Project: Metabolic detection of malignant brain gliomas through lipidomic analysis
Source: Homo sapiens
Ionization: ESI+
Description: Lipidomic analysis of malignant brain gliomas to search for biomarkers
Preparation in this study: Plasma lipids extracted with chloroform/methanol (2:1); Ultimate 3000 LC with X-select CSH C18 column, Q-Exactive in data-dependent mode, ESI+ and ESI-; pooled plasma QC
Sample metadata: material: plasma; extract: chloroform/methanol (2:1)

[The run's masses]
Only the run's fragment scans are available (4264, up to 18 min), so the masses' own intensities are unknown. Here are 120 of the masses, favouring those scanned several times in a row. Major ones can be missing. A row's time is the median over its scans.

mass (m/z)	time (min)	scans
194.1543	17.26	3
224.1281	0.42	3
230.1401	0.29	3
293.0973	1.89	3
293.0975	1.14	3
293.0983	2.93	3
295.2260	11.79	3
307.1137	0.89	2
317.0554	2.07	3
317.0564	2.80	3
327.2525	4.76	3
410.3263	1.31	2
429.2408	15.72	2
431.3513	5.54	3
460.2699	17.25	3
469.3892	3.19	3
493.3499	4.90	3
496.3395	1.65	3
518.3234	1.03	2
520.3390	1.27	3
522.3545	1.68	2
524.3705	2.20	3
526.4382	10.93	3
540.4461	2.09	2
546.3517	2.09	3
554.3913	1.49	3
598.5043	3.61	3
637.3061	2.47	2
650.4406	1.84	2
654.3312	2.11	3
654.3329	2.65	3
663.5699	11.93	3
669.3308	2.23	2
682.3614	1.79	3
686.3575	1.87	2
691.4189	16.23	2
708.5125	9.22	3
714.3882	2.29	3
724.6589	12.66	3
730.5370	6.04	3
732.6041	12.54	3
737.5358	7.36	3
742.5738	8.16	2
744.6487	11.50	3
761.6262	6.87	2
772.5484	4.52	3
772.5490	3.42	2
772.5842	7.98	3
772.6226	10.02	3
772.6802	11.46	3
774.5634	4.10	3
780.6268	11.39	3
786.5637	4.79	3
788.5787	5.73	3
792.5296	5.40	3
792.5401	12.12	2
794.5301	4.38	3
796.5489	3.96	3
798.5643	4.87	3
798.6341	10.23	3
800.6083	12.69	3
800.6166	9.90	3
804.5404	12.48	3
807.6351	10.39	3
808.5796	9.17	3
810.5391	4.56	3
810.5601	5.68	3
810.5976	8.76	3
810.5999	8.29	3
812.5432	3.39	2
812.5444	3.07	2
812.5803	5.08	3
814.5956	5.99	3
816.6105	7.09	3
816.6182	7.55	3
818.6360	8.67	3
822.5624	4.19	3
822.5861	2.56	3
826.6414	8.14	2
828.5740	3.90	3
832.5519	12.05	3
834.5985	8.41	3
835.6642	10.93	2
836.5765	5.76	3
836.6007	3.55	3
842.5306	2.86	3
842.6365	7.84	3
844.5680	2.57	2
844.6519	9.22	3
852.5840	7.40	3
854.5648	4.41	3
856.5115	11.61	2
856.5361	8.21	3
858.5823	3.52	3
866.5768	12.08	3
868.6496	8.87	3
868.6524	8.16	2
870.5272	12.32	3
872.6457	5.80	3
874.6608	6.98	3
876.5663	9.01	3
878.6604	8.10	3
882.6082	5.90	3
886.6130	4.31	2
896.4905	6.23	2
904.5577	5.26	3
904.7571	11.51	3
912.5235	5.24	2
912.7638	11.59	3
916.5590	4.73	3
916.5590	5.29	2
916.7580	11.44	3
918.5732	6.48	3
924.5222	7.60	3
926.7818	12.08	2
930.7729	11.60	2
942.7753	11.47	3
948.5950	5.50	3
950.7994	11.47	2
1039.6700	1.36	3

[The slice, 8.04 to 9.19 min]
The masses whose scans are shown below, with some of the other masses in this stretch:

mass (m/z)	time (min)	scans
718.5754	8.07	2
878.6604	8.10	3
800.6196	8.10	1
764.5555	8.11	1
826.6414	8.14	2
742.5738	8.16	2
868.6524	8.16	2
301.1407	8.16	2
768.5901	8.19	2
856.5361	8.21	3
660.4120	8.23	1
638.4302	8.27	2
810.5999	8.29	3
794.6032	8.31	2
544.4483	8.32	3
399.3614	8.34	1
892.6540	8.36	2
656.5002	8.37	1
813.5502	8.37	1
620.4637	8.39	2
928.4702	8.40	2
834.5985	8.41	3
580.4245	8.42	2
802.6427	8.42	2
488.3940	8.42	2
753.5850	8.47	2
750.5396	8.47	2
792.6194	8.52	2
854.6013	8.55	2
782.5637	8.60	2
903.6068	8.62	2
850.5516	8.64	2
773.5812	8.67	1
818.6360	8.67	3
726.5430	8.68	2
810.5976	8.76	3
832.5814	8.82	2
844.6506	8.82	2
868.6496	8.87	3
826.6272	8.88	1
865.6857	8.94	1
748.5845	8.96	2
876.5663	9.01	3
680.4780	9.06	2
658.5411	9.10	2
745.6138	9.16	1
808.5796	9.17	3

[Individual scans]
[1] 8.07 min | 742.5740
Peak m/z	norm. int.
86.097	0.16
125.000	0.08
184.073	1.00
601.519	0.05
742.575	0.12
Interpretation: ether phosphatidylcholine; PC O-34:3; C42H80NO7P; [M+H]+.
Peak assignments: 742.575 = precursor | 601.519 = C39H69O4+ | 125.000 = C2H6O4P+ | 86.097 = C5H12N+

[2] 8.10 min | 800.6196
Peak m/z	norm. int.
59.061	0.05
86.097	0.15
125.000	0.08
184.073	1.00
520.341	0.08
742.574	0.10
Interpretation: Ion formula probably C45H87NO8P+. This scan alone may not settle the call. Estimated probability 0.72.
Peak assignments: 742.574 = C42H81NO7P+ (loss of C3H6O) | 520.341 = C26H51NO7P+ | 125.000 = C2H6O4P+ | 86.097 = C5H12N+

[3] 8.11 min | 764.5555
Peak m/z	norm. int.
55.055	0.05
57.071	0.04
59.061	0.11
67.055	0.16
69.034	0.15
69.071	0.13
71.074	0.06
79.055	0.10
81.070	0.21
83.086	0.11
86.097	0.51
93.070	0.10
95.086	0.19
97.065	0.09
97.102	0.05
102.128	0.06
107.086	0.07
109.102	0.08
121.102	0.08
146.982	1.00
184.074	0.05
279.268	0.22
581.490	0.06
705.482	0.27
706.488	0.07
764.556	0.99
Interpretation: Elutes with scan 1, and together they fit one molecule, C42H80NO7P, as [M+H]+ there and [M+Na]+ here. That would make the ion C42H80NNaO7P+.
Peak assignments: 764.556 = precursor | 705.482 = C39H71NaO7P+ (loss of C3H9N) | 146.982 = C2H5NaO4P+ | 121.102 = C9H13+ | 109.102 = C8H13+ | 107.086 = C8H11+ | 102.128 = C6H16N+ | 97.102 = C7H13+ | 97.065 = C6H9O+ | 95.086 = C7H11+ | 93.070 = C7H9+ | 86.097 = C5H12N+ | 83.086 = C6H11+ | 81.070 = C6H9+ | 79.055 = C6H7+ | 69.071 = C5H9+ | 69.034 = C4H5O+ | 67.055 = C5H7+ | 57.071 = C4H9+ | 55.055 = C4H7+

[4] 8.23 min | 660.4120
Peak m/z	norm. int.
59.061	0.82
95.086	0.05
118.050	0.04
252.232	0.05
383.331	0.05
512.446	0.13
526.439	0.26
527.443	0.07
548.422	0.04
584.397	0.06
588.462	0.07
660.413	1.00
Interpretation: Small ions: 95.086 C7H11+, 59.061 C2H7N2+. Formula: undetermined. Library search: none.

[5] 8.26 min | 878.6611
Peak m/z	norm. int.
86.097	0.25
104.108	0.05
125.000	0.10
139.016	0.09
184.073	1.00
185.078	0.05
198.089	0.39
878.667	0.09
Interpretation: C51H93NO8P+; most likely C51H92NO8P as [M+H]+. No structure assigned. Estimated probability 0.84.
Peak assignments: 878.667 = precursor | 198.089 = C6H17NO4P+ | 139.016 = C3H8O4P+ | 125.000 = C2H6O4P+ | 104.108 = C5H14NO+ | 86.097 = C5H12N+

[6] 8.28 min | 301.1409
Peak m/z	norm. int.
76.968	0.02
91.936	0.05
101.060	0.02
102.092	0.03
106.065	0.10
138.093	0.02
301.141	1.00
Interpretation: Small ions: 138.093 C8H12NO+, 106.065 C7H8N+, 101.060 C5H9O2+. Formula: undetermined. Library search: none.

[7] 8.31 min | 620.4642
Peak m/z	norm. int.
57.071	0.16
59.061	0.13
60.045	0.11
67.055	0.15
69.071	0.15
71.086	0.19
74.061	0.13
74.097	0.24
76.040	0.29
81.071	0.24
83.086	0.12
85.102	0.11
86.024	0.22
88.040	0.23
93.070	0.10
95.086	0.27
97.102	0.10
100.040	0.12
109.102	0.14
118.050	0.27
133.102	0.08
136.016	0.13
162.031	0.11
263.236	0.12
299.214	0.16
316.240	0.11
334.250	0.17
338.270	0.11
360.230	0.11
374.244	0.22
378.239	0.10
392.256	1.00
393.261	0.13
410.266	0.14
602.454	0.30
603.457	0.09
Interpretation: Precursor loses H2O to 602.454. Ranked ion formulas (unconfirmed): C33H67NO7P+, score 0.86; C35H62N3O6+, score 0.13. If right, neutral C33H66NO7P, [M+H]+. Assuming C33H67NO7P+: peaks explained: 602.454 C33H65NO6P+, 410.266 C19H41NO6P+, 392.256 C19H39NO5P+, 378.239 C18H37NO5P+, 374.244 C19H37NO4P+, 360.230 C18H35NO4P+, 338.270 C20H36NO3+, 334.250 C17H37NO3P+, 263.236 C18H31O+, 162.031 C5H9NO3P+, 136.016 C3H7NO3P+, 133.102 C10H13+, 118.050 C4H8NO3+, 109.102 C8H13+, 100.040 C4H6NO2+, 97.102 C7H13+, 95.086 C7H11+, 93.070 C7H9+, 88.040 C3H6NO2+, 86.024 C3H4NO2+, 85.102 C6H13+, 83.086 C6H11+, 81.071 C6H9+, 76.040 C2H6NO2+, 74.097 C4H12N+, 74.061 C3H8NO+, 71.086 C5H11+, 69.071 C5H9+, 67.055 C5H7+, 60.045 C2H6NO+, 57.071 C4H9+. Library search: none.

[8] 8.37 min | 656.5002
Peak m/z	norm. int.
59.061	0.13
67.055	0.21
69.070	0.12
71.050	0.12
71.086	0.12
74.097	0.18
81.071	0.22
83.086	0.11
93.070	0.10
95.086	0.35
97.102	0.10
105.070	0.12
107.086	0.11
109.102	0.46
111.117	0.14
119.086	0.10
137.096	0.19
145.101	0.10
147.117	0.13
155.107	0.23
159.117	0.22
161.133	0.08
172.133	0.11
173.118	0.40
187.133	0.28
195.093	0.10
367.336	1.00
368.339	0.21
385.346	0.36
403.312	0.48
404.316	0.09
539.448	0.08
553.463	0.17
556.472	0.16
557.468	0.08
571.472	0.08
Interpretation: Small ions: 161.133 C12H17+, 159.117 C12H15+, 147.117 C11H15+, 145.101 C11H13+, 119.086 C9H11+, 111.117 C8H15+, 109.102 C8H13+, 107.086 C8H11+, 105.070 C8H9+, 97.102 C7H13+, 95.086 C7H11+, 93.070 C7H9+, 83.086 C6H11+, 81.071 C6H9+, 74.097 C4H12N+, 71.086 C5H11+, 71.050 C4H7O+, 69.070 C5H9+, 67.055 C5H7+, 59.061 C2H7N2+. Formula: undetermined. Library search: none.

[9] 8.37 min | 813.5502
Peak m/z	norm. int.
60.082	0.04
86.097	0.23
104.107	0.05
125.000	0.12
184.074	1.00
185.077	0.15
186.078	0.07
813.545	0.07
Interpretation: Small ions: 104.107 C5H14NO+, 86.097 C5H12N+. Formula: undetermined. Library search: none.

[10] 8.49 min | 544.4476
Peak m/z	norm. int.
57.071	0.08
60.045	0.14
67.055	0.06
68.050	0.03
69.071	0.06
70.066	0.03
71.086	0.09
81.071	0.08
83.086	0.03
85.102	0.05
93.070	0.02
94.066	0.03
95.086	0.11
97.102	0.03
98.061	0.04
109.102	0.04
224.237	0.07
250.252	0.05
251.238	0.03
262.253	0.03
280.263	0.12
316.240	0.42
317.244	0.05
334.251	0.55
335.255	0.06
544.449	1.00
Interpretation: Small ions: 109.102 C8H13+, 95.086 C7H11+, 85.102 C6H13+, 81.071 C6H9+, 71.086 C5H11+, 69.071 C5H9+, 67.055 C5H7+, 60.045 C2H6NO+, 57.071 C4H9+. Ranked ion formulas (unconfirmed): C33H58N3O3+, score 0.46. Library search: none.

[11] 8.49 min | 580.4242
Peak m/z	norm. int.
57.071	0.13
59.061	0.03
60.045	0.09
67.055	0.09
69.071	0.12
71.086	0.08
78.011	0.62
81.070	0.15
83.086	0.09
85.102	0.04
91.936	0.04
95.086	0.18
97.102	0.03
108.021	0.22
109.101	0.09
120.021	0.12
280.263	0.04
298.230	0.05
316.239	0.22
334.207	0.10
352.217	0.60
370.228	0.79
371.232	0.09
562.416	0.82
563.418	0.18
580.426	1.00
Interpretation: Precursor loses H2O to 562.416. Small ions: 109.101 C8H13+, 95.086 C7H11+, 83.086 C6H11+, 81.070 C6H9+, 71.086 C5H11+, 69.071 C5H9+, 67.055 C5H7+, 60.045 C2H6NO+, 57.071 C4H9+. Formula: undetermined. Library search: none.

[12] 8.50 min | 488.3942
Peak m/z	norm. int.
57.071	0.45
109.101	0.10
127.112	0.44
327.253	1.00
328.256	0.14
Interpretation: Ion formula probably C27H54NO6+.
Peak assignments: 327.253 = C19H35O4+ (loss of C8H19NO2) | 127.112 = C8H15O+ | 109.101 = C8H13+ | 57.071 = C4H9+

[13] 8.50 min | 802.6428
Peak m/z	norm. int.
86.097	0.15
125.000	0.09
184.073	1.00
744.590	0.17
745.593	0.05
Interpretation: A weak lead: SM 39:3;O3, C44H85N2O7P, [M+NH4]+. Estimated probability 0.61.
Peak assignments: 744.590 = C42H83NO7P+ (loss of C2H6N2) | 125.000 = C2H6O4P+ | 86.097 = C5H12N+

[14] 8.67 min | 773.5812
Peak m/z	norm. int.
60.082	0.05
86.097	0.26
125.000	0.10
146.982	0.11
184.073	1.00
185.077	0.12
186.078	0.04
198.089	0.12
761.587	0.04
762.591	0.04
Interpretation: Ion formula probably C42H82N2O8P+. This ion alone may not settle the call. Estimated probability 0.84.
Peak assignments: 198.089 = C6H17NO4P+ | 125.000 = C2H6O4P+ | 86.097 = C5H12N+ | 60.082 = C3H10N+

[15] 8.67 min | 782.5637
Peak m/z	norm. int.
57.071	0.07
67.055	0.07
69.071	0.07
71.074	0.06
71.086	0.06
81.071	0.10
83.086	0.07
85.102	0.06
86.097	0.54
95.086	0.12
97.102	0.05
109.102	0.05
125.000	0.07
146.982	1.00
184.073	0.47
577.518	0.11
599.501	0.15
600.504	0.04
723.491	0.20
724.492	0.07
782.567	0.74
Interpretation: C42H82NNaO8P+; most likely C42H82NO8P as [M+Na]+. No structure assigned. Estimated probability 0.72. Likely class: Glycerophospholipids.
Peak assignments: 782.567 = precursor | 724.492 = C38H72NNaO8P+ (loss of C4H10) | 723.491 = C39H73NaO8P+ (loss of C3H9N) | 146.982 = C2H5NaO4P+ | 109.102 = C8H13+ | 97.102 = C7H13+ | 95.086 = C7H11+ | 86.097 = C5H12N+ | 85.102 = C6H13+ | 83.086 = C6H11+ | 81.071 = C6H9+ | 71.086 = C5H11+ | 69.071 = C5H9+ | 67.055 = C5H7+ | 57.071 = C4H9+

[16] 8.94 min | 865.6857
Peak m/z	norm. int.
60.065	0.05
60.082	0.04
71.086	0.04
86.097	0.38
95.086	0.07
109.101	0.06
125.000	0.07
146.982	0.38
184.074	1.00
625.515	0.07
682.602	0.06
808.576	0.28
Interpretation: Small ions: 109.101 C8H13+, 95.086 C7H11+, 86.097 C5H12N+. Formula: undetermined. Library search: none.

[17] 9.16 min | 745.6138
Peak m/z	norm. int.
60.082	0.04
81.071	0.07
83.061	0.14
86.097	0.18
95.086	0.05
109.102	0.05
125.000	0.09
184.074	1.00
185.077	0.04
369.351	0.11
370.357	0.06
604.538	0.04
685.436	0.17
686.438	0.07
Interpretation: Small ions: 95.086 C7H11+, 86.097 C5H12N+, 83.061 C4H7N2+, 81.071 C6H9+. Formula: undetermined. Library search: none.

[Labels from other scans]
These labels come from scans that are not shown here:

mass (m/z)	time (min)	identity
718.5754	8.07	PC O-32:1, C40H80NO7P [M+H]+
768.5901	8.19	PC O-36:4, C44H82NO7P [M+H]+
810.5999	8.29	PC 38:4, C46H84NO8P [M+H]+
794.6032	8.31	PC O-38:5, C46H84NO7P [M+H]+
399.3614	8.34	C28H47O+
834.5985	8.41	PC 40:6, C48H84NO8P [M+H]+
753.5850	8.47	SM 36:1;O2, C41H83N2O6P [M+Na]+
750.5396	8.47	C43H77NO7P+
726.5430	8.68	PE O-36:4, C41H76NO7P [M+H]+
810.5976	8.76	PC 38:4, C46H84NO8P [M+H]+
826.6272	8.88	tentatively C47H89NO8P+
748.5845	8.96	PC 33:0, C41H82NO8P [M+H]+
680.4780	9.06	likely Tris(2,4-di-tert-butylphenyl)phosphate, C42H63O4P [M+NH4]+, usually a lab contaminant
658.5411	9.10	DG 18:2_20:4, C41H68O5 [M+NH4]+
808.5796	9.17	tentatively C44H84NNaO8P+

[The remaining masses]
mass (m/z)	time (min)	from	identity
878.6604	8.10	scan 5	probably C51H92NO8P [M+H]+
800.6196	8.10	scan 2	tentatively C45H87NO8P+
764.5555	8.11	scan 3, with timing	probably [M+Na]+ of the molecule that gives 742.5738 (PC O-34:3)
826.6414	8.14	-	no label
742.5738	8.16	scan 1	PC O-34:3, C42H80NO7P [M+H]+
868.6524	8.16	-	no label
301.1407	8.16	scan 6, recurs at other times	no label (perhaps background, or a peak's tail)
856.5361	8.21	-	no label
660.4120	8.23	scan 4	no label
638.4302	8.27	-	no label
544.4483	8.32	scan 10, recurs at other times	no label (perhaps background, or a peak's tail)
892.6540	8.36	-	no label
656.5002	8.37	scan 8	no label
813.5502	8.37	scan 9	no label
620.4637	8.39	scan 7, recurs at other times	no label (perhaps background, or a peak's tail)
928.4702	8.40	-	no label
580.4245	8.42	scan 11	no label
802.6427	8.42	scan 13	tentatively SM 39:3;O3, C44H85N2O7P [M+NH4]+
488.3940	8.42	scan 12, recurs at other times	tentatively C27H54NO6+ (perhaps background, or a peak's tail)
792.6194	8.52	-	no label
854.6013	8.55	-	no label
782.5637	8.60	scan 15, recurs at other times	probably C42H82NO8P [M+Na]+ (perhaps background, or a peak's tail)
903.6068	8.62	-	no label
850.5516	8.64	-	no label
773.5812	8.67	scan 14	tentatively C42H82N2O8P+
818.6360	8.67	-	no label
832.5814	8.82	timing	probably [M+Na]+ of the molecule that gives 810.5976 (PC 38:4)
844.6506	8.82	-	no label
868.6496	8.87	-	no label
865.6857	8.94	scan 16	no label
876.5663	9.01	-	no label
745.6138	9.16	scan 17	no label

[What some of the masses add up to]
- At 8.16 min, 2 masses probably come from one molecule, PC O-34:3 (C42H80NO7P): 742.5738 [M+H]+ and 764.5555 [M+Na]+.
- At 8.76 min, 2 masses probably come from one molecule, PC 38:4 (C46H84NO8P): 810.5976 [M+H]+ and 832.5814 [M+Na]+.